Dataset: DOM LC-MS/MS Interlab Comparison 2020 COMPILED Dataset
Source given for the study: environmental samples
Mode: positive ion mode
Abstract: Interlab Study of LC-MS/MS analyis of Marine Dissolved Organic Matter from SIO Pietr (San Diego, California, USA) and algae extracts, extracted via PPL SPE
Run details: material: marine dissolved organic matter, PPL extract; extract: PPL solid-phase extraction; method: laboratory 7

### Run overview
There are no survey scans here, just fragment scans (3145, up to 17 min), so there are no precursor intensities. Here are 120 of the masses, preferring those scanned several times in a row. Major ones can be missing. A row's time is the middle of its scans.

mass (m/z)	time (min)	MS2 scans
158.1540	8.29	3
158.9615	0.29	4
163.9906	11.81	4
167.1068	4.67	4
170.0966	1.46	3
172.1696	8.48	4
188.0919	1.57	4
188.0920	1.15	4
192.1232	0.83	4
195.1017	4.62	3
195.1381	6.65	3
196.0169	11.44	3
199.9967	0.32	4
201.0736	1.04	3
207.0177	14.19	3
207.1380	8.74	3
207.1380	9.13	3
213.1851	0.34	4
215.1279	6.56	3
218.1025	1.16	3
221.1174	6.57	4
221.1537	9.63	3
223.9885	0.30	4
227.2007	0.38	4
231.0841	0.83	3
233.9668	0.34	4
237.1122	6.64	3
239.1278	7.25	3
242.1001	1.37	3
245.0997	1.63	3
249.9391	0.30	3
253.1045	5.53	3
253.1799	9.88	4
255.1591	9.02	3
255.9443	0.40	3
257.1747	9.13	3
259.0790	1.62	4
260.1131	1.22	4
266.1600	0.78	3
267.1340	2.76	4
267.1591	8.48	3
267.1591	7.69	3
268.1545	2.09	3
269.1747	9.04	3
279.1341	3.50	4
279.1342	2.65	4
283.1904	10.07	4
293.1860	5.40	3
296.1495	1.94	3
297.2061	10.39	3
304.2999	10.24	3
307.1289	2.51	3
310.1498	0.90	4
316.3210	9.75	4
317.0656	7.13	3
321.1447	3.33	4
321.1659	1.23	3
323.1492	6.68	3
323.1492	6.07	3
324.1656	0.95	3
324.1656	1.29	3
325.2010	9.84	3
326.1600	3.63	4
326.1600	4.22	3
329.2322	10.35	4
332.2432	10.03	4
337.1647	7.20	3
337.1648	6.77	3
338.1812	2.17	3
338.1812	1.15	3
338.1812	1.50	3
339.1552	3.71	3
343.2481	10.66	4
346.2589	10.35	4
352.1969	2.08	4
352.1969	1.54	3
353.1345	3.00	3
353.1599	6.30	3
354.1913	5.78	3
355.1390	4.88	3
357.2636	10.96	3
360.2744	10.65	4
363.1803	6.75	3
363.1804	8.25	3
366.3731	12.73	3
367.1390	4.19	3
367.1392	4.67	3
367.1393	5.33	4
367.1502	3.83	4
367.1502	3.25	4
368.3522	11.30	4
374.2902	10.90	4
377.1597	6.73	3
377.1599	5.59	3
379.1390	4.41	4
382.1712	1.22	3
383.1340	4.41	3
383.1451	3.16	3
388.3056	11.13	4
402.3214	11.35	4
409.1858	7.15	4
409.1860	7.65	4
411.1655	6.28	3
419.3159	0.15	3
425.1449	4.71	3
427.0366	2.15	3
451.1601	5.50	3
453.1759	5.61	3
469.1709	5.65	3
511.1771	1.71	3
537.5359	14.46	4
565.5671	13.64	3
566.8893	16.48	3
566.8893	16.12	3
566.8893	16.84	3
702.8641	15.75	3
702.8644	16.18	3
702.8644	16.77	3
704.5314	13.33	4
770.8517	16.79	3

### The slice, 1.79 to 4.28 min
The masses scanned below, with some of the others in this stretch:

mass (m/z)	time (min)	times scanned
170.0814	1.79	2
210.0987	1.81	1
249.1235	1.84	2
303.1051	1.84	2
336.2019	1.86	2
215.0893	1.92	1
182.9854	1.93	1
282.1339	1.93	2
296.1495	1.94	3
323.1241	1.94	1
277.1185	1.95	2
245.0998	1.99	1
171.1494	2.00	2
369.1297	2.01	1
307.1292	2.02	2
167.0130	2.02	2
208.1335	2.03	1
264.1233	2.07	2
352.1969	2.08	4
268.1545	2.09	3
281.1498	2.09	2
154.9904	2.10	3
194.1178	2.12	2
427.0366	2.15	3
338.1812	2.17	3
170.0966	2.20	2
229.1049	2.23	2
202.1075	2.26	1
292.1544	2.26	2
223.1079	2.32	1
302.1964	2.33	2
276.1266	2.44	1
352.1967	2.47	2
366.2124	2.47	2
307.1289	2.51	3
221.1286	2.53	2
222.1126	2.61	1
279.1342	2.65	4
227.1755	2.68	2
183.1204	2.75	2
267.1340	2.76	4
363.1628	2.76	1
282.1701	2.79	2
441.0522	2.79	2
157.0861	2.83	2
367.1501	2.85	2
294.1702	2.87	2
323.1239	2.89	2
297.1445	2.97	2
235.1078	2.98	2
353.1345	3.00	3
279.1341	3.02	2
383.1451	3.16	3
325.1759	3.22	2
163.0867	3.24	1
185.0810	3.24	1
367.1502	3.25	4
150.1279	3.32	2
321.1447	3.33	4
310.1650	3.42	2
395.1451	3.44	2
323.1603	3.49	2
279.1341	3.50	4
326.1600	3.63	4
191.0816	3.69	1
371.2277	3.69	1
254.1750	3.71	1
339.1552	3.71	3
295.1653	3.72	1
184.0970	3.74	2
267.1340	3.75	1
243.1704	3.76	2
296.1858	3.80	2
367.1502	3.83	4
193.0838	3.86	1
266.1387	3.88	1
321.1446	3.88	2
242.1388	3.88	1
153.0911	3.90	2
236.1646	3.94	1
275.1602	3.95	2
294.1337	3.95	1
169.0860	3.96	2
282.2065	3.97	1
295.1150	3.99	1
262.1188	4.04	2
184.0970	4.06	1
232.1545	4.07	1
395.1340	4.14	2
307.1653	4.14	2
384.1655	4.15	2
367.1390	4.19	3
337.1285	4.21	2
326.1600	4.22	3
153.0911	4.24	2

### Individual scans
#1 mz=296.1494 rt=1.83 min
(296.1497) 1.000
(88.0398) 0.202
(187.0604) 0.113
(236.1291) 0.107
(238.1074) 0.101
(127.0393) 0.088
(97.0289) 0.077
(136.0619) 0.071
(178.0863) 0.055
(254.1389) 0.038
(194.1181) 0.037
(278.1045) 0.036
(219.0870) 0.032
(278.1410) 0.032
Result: Losses from the precursor: C2H2O to 254.1389, C2H4O2 to 236.1291. Assigned ions: 238.1074 C12H16NO4+, 236.1291 C13H18NO3+, 187.0604 C8H11O5+, 88.0398 C3H6NO2+. C15H22NO5+; most likely C15H21NO5 as [M+H]+. No structure assigned.

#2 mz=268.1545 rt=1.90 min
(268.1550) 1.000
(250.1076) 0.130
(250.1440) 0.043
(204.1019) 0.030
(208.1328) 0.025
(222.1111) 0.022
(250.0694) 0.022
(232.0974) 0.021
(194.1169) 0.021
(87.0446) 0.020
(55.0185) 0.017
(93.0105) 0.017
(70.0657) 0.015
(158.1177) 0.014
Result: Losses from the precursor: H2O to 250.1440, C2H4O2 to 208.1328. Assigned product ions: 250.1440 C14H20NO3+, 204.1019 C12H14NO2+, 87.0446 C4H7O2+, 55.0185 C3H3O+. Best ion formula, uncertain: C14H22NO4+.

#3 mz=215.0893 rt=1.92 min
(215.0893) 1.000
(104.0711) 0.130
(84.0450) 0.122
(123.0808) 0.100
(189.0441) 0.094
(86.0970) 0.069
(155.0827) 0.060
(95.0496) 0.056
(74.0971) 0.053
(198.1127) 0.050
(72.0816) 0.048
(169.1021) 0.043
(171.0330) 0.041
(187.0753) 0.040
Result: Fragments with one fitting formula: 169.1021 C13H13+, 104.0711 C4H10NO2+, 84.0450 C4H6NO+. Formula: undetermined. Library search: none.

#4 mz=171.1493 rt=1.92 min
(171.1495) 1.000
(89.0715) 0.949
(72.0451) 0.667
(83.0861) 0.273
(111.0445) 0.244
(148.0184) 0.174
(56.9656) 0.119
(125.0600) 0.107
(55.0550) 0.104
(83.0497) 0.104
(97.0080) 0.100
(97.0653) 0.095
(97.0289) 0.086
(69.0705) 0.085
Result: C9H19N2O+; most likely C9H18N2O as [M+H]+. No structure assigned. A better scan would help confirm this.

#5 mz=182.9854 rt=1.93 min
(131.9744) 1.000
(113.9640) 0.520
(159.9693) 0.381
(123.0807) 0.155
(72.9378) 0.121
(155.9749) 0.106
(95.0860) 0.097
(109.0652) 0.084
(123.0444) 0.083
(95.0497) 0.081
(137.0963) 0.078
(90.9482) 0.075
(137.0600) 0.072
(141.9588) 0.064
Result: Reads as iron adduct ion (FeC5H7N2O2+). A better scan would help confirm this.

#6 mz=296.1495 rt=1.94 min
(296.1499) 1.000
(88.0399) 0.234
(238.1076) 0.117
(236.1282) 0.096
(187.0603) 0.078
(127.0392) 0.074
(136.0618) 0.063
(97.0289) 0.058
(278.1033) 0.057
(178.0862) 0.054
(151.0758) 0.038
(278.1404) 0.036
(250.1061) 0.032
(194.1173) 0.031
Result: Losses from the precursor: H2O to 278.1404, C2H4O2 to 236.1282. Assigned ions: 238.1076 C12H16NO4+, 88.0399 C3H6NO2+. C15H22NO5+; most likely C15H21NO5 as [M+H]+. No structure assigned.

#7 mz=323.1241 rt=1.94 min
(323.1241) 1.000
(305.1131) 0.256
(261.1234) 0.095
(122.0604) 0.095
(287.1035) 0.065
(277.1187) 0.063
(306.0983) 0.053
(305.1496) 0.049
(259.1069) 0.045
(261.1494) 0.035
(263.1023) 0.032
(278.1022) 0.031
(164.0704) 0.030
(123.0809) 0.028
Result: Losses from the precursor: NH3 to 306.0983, 2 H2O to 287.1035, CH2O2 to 277.1187. Assigned ions: 287.1035 C15H15N2O4+, 277.1187 C14H17N2O4+, 261.1234 C14H17N2O3+, 122.0604 C7H8NO+. The ion is C15H19N2O6+.

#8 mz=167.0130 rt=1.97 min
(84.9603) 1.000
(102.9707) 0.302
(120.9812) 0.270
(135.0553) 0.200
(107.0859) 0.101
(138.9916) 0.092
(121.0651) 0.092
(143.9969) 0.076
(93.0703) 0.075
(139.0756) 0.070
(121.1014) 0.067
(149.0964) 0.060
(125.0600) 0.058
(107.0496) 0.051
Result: Reads as calcium adduct ion (CaC5H7N2O2+).

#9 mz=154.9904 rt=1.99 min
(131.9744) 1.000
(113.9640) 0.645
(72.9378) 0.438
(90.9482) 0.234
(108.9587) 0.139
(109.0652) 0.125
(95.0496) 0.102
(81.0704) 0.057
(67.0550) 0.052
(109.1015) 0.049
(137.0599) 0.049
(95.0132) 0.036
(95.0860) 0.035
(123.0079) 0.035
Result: Reads as inorganic or metal-containing ion.

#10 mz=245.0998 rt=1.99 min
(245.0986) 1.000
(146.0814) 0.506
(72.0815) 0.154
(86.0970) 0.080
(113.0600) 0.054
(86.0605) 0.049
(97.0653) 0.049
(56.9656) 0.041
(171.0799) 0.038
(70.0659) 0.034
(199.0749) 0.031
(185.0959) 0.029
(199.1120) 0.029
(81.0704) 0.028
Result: Fragments with one fitting formula: 86.0970 C5H12N+, 86.0605 C4H8NO+, 81.0704 C6H9+, 72.0815 C4H10N+. Formula: undetermined. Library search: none.

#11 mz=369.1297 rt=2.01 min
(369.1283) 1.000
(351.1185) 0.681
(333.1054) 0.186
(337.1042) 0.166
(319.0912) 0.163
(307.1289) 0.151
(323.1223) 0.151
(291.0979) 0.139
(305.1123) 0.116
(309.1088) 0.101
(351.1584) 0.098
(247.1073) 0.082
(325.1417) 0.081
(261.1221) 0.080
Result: Losses from the precursor: CH4O to 337.1042, CO2 to 325.1417, C2H4O2 to 309.1088. Assigned product ions: 337.1042 C15H17N2O7+, 307.1289 C15H19N2O5+. C16H21N2O8+; most likely C16H20N2O8 as [M+H]+. No structure assigned.

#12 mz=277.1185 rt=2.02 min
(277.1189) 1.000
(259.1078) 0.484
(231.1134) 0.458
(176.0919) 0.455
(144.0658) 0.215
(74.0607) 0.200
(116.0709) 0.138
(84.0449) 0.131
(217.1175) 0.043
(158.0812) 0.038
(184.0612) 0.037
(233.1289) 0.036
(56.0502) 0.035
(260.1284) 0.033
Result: Losses from the precursor: H2O to 259.1078, CH2O2 to 231.1134. Assigned product ions: 259.1078 C14H15N2O3+, 231.1134 C13H15N2O2+. C14H17N2O4+; most likely C14H16N2O4 as [M+H]+. No structure assigned.

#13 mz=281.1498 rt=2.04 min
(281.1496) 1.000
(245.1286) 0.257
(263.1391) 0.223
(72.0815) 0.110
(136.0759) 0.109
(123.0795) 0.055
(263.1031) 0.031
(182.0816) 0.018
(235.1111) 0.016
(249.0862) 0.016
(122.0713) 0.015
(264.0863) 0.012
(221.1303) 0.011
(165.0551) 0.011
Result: Losses from the precursor: H2O to 263.1391, 2 H2O to 245.1286. Fragment formulas: 263.1391 C14H19N2O3+, 245.1286 C14H17N2O2+, 136.0759 C8H10NO+, 72.0815 C4H10N+. [M+H]+ of C14H20N2O4; a weak lead is Val-Tyr, CC(C)C(N)C(=O)NC(Cc1ccc(O)cc1)C(=O)O or something close to it. Likely class: Carboxylic acids and derivatives.

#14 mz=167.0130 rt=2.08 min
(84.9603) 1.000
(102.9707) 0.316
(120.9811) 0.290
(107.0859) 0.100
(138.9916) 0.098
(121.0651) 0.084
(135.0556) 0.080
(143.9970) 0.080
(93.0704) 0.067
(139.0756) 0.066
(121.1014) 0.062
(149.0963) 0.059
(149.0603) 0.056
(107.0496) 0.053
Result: Reads as inorganic or metal-containing ion. A better scan would help confirm this.

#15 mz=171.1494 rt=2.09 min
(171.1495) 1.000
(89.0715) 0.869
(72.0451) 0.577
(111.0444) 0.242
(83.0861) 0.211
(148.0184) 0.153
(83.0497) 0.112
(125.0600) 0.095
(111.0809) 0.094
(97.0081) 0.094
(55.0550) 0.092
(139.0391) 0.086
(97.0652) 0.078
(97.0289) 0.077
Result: Peaks explained: 89.0715 C3H9N2O+, 83.0861 C6H11+, 72.0451 C3H6NO+. C9H19N2O+; most likely C9H18N2O as [M+H]+. No structure assigned.

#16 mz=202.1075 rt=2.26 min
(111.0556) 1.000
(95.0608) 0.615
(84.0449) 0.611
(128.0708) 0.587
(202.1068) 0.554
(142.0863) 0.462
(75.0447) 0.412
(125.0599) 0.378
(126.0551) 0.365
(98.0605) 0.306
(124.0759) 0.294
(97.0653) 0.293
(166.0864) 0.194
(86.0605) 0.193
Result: Losses from the precursor: 2 H2O to 166.0864, C2H4O2 to 142.0863. Assigned product ions: 128.0708 C6H10NO2+, 84.0449 C4H6NO+. The ion is C9H16NO4+.

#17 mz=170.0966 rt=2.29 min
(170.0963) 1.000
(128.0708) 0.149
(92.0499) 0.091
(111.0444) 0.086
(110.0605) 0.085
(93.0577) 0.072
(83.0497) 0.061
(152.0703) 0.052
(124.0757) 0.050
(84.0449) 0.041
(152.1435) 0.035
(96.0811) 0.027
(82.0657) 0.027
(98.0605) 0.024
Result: Losses from the precursor: C6H6 to 92.0499. Assigned product ions: 92.0499 C6H6N+, 82.0657 C5H8N+. Best ion formula, uncertain: C12H12N+.

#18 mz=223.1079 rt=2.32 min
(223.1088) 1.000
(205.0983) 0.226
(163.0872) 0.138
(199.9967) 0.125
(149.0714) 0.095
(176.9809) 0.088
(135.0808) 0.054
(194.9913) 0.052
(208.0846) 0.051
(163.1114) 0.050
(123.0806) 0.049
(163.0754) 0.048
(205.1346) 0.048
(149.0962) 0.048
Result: Losses from the precursor: H2O to 205.0983, C2H4O2 to 163.0872. Peaks explained: 205.0983 C11H13N2O2+, 163.0872 C9H11N2O+, 163.0754 C10H11O2+, 149.0714 C8H9N2O+, 135.0808 C9H11O+, 123.0806 C8H11O+. Best ion formula, uncertain: C11H15N2O3+.

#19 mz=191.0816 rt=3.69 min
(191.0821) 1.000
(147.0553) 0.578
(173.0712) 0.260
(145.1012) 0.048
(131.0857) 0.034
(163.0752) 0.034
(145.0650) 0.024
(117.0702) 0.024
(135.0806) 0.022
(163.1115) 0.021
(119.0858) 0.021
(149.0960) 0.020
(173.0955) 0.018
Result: Fragments: 173.0712 C10H9N2O+, 147.0553 C8H7N2O+, 117.0702 C9H9+. The ion is C10H11N2O2+.

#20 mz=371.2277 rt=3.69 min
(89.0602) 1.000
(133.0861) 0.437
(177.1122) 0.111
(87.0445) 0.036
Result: Assigned ions: 177.1122 C8H17O4+, 133.0861 C6H13O3+, 89.0602 C4H9O2+. Best structure, with high confidence: Octaethylene glycol, OCCOCCOCCOCCOCCOCCOCCOCCO (C16H34O9, [M+H]+). Likely class: Organooxygen compounds.
Possible structures for C16H34O9 [M+H]+ (probability):
  Octaethylene glycol, OCCOCCOCCOCCOCCOCCOCCOCCO, p=0.92
  something else, p=0.08

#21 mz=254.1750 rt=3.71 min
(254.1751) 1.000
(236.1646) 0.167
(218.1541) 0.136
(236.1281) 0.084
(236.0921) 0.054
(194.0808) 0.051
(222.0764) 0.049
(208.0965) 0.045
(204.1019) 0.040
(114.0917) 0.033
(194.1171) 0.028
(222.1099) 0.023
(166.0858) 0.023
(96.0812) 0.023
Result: Fragment formulas: 236.1646 C14H22NO2+, 218.1541 C14H20NO+, 114.0917 C6H12NO+. The ion is C14H24NO3+.

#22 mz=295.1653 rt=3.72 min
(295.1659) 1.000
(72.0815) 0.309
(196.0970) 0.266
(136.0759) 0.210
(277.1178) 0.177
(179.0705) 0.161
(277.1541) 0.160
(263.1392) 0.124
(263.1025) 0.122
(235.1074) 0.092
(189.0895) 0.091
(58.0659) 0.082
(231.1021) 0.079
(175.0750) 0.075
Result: Assigned product ions: 196.0970 C10H14NO3+, 136.0759 C8H10NO+, 72.0815 C4H10N+. C15H23N2O4+; most likely C15H22N2O4 as [M+H]+. No structure assigned.

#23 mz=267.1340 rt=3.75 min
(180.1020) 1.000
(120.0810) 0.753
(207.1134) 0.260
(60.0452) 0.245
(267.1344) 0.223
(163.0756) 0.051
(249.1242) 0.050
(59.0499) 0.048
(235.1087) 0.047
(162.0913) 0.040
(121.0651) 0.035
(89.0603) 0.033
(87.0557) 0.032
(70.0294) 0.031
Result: Fragments: 249.1242 C13H17N2O3+, 207.1134 C11H15N2O2+, 180.1020 C10H14NO2+, 163.0756 C10H11O2+, 120.0810 C8H10N+, 60.0452 C2H6NO+. C13H19N2O4+; most likely C13H18N2O4 as [M+H]+. No structure assigned. Likely class: Carboxylic acids and derivatives.
Possible structures for C13H18N2O4 [M+H]+ (probability):
  COC(=O)C(Cc1ccccc1)NC(=O)C(N)CO (in silico), p=0.19
  COC(=O)C(Cc1ccccc1)NC(=O)C(O)CN, p=0.04
  something else, p=0.77

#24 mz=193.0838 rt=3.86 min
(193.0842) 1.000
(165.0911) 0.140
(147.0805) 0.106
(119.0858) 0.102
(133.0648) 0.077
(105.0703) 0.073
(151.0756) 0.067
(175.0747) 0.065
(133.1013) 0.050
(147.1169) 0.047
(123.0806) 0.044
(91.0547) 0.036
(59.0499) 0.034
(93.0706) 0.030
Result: Losses from the precursor: H2O to 175.0747. Assigned ions: 133.0648 C9H9O+, 119.0858 C9H11+, 105.0703 C8H9+. C9H14NaO3+; most likely C9H14O3 as [M+Na]+. No structure assigned.

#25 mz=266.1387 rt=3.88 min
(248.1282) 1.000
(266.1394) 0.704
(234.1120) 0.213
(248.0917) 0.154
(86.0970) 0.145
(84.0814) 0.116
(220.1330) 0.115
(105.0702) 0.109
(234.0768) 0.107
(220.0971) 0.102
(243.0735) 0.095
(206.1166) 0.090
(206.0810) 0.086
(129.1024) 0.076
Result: Peaks explained: 248.1282 C14H18NO3+, 86.0970 C5H12N+. The ion is C14H20NO4+.

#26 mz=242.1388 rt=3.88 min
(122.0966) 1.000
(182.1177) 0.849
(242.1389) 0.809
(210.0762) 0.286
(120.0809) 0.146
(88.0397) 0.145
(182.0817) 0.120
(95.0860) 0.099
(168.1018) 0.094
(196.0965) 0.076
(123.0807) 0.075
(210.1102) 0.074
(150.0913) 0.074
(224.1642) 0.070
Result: Fragment formulas: 182.1177 C10H16NO2+, 122.0966 C8H12N+. C12H20NO4+; most likely C12H19NO4 as [M+H]+. No structure assigned. Likely class: Carboxylic acids and derivatives.
Possible structures for C12H19NO4 [M+H]+ (probability):
  C=C(C)C1CNC(C(=O)OC)C1CC(=O)OC, p=0.61
  something else, p=0.39

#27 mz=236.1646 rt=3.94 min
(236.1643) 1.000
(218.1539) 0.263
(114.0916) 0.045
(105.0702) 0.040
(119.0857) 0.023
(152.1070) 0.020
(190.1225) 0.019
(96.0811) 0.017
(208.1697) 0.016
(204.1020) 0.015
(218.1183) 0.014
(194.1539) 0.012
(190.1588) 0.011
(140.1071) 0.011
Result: Fragment formulas: 218.1539 C14H20NO+, 114.0916 C6H12NO+. The ion is C14H22NO2+.

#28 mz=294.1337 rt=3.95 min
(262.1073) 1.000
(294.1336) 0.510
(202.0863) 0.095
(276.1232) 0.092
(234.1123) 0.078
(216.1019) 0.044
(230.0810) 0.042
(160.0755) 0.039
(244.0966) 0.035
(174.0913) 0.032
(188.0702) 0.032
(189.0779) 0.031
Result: Assigned ions: 276.1232 C15H18NO4+, 262.1073 C14H16NO4+, 202.0863 C12H12NO2+. C15H20NO5+; most likely C15H19NO5 as [M+H]+. No structure assigned.

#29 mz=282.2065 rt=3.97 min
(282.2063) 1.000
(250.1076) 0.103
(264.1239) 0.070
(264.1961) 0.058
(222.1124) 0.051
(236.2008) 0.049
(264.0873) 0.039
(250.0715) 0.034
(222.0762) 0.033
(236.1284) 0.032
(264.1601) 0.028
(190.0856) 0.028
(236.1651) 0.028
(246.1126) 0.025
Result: Losses from the precursor: H2O to 264.1961, CH2O2 to 236.2008, C2H6O to 236.1651. Best ion formula, uncertain: C16H28NO3+. A better scan would help confirm this.

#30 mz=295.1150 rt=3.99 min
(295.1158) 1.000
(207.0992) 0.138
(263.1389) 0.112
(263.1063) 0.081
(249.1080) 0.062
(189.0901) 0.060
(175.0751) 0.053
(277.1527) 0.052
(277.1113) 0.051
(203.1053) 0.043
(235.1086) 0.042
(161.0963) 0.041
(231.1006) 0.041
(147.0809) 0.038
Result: Losses from the precursor: CH2O2 + H2O to 231.1006. Formula: undetermined. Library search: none.

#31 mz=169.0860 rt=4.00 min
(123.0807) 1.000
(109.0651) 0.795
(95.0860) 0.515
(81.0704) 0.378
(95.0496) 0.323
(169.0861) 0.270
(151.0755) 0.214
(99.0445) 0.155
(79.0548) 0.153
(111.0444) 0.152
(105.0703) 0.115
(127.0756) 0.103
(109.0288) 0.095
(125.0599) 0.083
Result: Assigned ions: 123.0807 C8H11O+, 109.0651 C7H9O+, 95.0860 C7H11+, 81.0704 C6H9+. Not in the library, but it fragments like Terrein (CCCC1CC(=O)C(=O)C1=O) offset by +14.0157 = +CH2. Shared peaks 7, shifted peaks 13. Formula C9H12O3, [M+H]+. The scaffold is a hypothesis.

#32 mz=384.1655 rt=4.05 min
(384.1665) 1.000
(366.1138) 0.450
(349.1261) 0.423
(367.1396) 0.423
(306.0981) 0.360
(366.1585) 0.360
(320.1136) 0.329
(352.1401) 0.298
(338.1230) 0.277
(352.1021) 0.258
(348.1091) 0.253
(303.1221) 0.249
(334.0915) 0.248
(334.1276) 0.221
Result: Losses from the precursor: NH3 to 367.1396, CH4O to 352.1401. Assigned product ions: 367.1396 C18H23O8+, 352.1401 C17H22NO7+, 320.1136 C16H18NO6+, 306.0981 C15H16NO6+. Best ion formula, uncertain: C18H26NO8+.

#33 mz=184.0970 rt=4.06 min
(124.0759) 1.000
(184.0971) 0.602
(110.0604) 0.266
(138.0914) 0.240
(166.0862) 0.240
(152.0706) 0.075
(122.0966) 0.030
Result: Assigned ions: 166.0862 C9H12NO2+, 152.0706 C8H10NO2+, 138.0914 C8H12NO+, 124.0759 C7H10NO+, 110.0604 C6H8NO+. The ion is C9H14NO3+.

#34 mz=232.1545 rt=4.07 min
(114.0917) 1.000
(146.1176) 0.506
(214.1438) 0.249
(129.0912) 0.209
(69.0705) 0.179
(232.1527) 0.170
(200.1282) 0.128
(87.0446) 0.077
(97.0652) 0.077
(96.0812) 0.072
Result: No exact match. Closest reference: 3-hydroxypentanoyl ornithine, CCC(O)CC(=O)NC(CCCN)C(=O)O ([M+H]+ 233.1496), shifted by -0.9952 (+CH -N). (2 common, 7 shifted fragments) Formula C11H21NO4, [M+H]+. The link is tentative.

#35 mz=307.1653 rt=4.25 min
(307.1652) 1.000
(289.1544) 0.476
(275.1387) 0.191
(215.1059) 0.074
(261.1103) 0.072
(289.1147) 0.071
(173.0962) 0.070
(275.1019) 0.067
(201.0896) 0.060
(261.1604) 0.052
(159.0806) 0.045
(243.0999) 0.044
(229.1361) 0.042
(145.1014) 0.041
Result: Losses from the precursor: H2O to 289.1544, CH4O to 275.1387, CH2O2 to 261.1604. Fragment formulas: 261.1604 C15H21N2O2+, 173.0962 C12H13O+, 159.0806 C11H11O+. C16H23N2O4+; most likely C16H22N2O4 as [M+H]+. No structure assigned.

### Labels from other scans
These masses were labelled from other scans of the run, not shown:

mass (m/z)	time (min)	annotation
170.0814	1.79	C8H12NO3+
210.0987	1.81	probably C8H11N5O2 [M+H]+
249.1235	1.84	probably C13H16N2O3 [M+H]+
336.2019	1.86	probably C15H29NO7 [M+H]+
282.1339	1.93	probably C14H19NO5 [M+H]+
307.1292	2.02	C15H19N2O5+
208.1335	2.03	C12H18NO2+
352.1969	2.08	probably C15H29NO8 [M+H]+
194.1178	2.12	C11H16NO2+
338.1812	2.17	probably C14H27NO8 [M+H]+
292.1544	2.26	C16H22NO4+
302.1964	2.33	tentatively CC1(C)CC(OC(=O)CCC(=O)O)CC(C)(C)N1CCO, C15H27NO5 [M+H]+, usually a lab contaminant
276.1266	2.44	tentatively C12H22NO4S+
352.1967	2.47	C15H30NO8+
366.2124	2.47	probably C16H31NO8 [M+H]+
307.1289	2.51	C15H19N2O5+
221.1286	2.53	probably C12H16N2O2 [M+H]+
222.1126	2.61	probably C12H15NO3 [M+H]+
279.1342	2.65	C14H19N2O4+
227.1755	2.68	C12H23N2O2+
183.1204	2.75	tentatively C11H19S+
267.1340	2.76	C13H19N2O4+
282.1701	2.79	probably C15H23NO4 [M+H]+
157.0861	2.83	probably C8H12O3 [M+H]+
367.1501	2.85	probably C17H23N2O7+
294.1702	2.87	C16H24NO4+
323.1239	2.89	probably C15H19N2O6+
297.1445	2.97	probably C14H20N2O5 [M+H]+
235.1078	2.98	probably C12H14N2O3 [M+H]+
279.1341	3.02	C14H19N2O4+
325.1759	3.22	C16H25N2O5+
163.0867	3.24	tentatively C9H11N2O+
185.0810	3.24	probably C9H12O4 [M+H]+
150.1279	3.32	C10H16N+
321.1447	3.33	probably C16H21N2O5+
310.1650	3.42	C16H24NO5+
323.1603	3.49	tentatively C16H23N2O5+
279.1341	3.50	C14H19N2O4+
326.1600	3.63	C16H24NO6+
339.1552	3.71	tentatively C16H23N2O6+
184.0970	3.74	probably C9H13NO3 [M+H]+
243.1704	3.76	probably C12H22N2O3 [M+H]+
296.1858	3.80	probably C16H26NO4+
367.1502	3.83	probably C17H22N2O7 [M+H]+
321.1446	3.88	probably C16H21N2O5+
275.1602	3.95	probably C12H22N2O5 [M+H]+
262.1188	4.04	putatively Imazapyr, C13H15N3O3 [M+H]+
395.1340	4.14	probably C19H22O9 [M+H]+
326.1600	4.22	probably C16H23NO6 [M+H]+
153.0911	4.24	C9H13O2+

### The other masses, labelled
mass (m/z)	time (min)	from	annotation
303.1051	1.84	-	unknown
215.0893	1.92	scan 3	unknown
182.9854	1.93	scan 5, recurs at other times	probably an iron adduct ion (perhaps background, or a peak's tail)
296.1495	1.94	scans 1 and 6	probably C15H21NO5 [M+H]+
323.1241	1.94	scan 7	probably C15H19N2O6+
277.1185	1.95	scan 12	probably C14H16N2O4 [M+H]+
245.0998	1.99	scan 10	unknown
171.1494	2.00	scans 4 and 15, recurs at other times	probably C9H18N2O [M+H]+ (perhaps background, or a peak's tail)
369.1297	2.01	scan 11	probably C16H20N2O8 [M+H]+
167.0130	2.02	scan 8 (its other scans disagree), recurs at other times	probably a calcium adduct ion (perhaps background, or a peak's tail)
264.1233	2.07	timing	probably [M+H-NH3]+ of the molecule that gives 281.1498 (tentatively Val-Tyr or an isomer)
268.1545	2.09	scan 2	tentatively C14H22NO4+
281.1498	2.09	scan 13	tentatively Val-Tyr or an isomer, C14H20N2O4 [M+H]+
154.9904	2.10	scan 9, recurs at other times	probably an inorganic or metal-containing ion (perhaps background, or a peak's tail)
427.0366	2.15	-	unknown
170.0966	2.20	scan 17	tentatively C12H12N+
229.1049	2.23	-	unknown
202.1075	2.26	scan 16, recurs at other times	C9H16NO4+ (perhaps background, or a peak's tail)
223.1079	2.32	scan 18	tentatively C11H15N2O3+
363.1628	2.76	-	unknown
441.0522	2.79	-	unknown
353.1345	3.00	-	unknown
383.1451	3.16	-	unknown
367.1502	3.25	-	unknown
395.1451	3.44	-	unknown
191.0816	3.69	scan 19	C10H11N2O2+
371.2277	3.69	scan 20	Octaethylene glycol, C16H34O9 [M+H]+, usually a lab contaminant
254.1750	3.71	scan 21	C14H24NO3+
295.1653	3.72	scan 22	probably C15H22N2O4 [M+H]+
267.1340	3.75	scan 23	probably C13H18N2O4 [M+H]+
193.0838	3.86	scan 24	probably C9H14O3 [M+Na]+
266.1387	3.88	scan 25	C14H20NO4+
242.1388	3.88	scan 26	probably C12H19NO4 [M+H]+
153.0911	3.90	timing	probably [M+H-H2O]+ of the molecule that gives 193.0838 (C9H14O3)
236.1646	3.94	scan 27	C14H22NO2+
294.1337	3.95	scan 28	probably C15H19NO5 [M+H]+
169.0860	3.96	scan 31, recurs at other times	probably C9H12O3 [M+H]+ (perhaps background, or a peak's tail)
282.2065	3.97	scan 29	tentatively C16H28NO3+
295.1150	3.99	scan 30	unknown
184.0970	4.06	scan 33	C9H14NO3+
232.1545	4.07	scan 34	probably C11H21NO4 [M+H]+
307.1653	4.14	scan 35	probably C16H22N2O4 [M+H]+
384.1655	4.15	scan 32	tentatively C18H26NO8+
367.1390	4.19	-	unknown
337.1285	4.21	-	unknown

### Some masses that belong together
- At 2.09 min, 2 masses probably come from one molecule, tentatively Val-Tyr or an isomer (C14H20N2O4): 281.1498 [M+H]+ and 264.1233 [M+H-NH3]+.
- At 3.86 min, 2 masses probably come from one molecule, C9H14O3: 193.0838 [M+Na]+ and 153.0911 [M+H-H2O]+.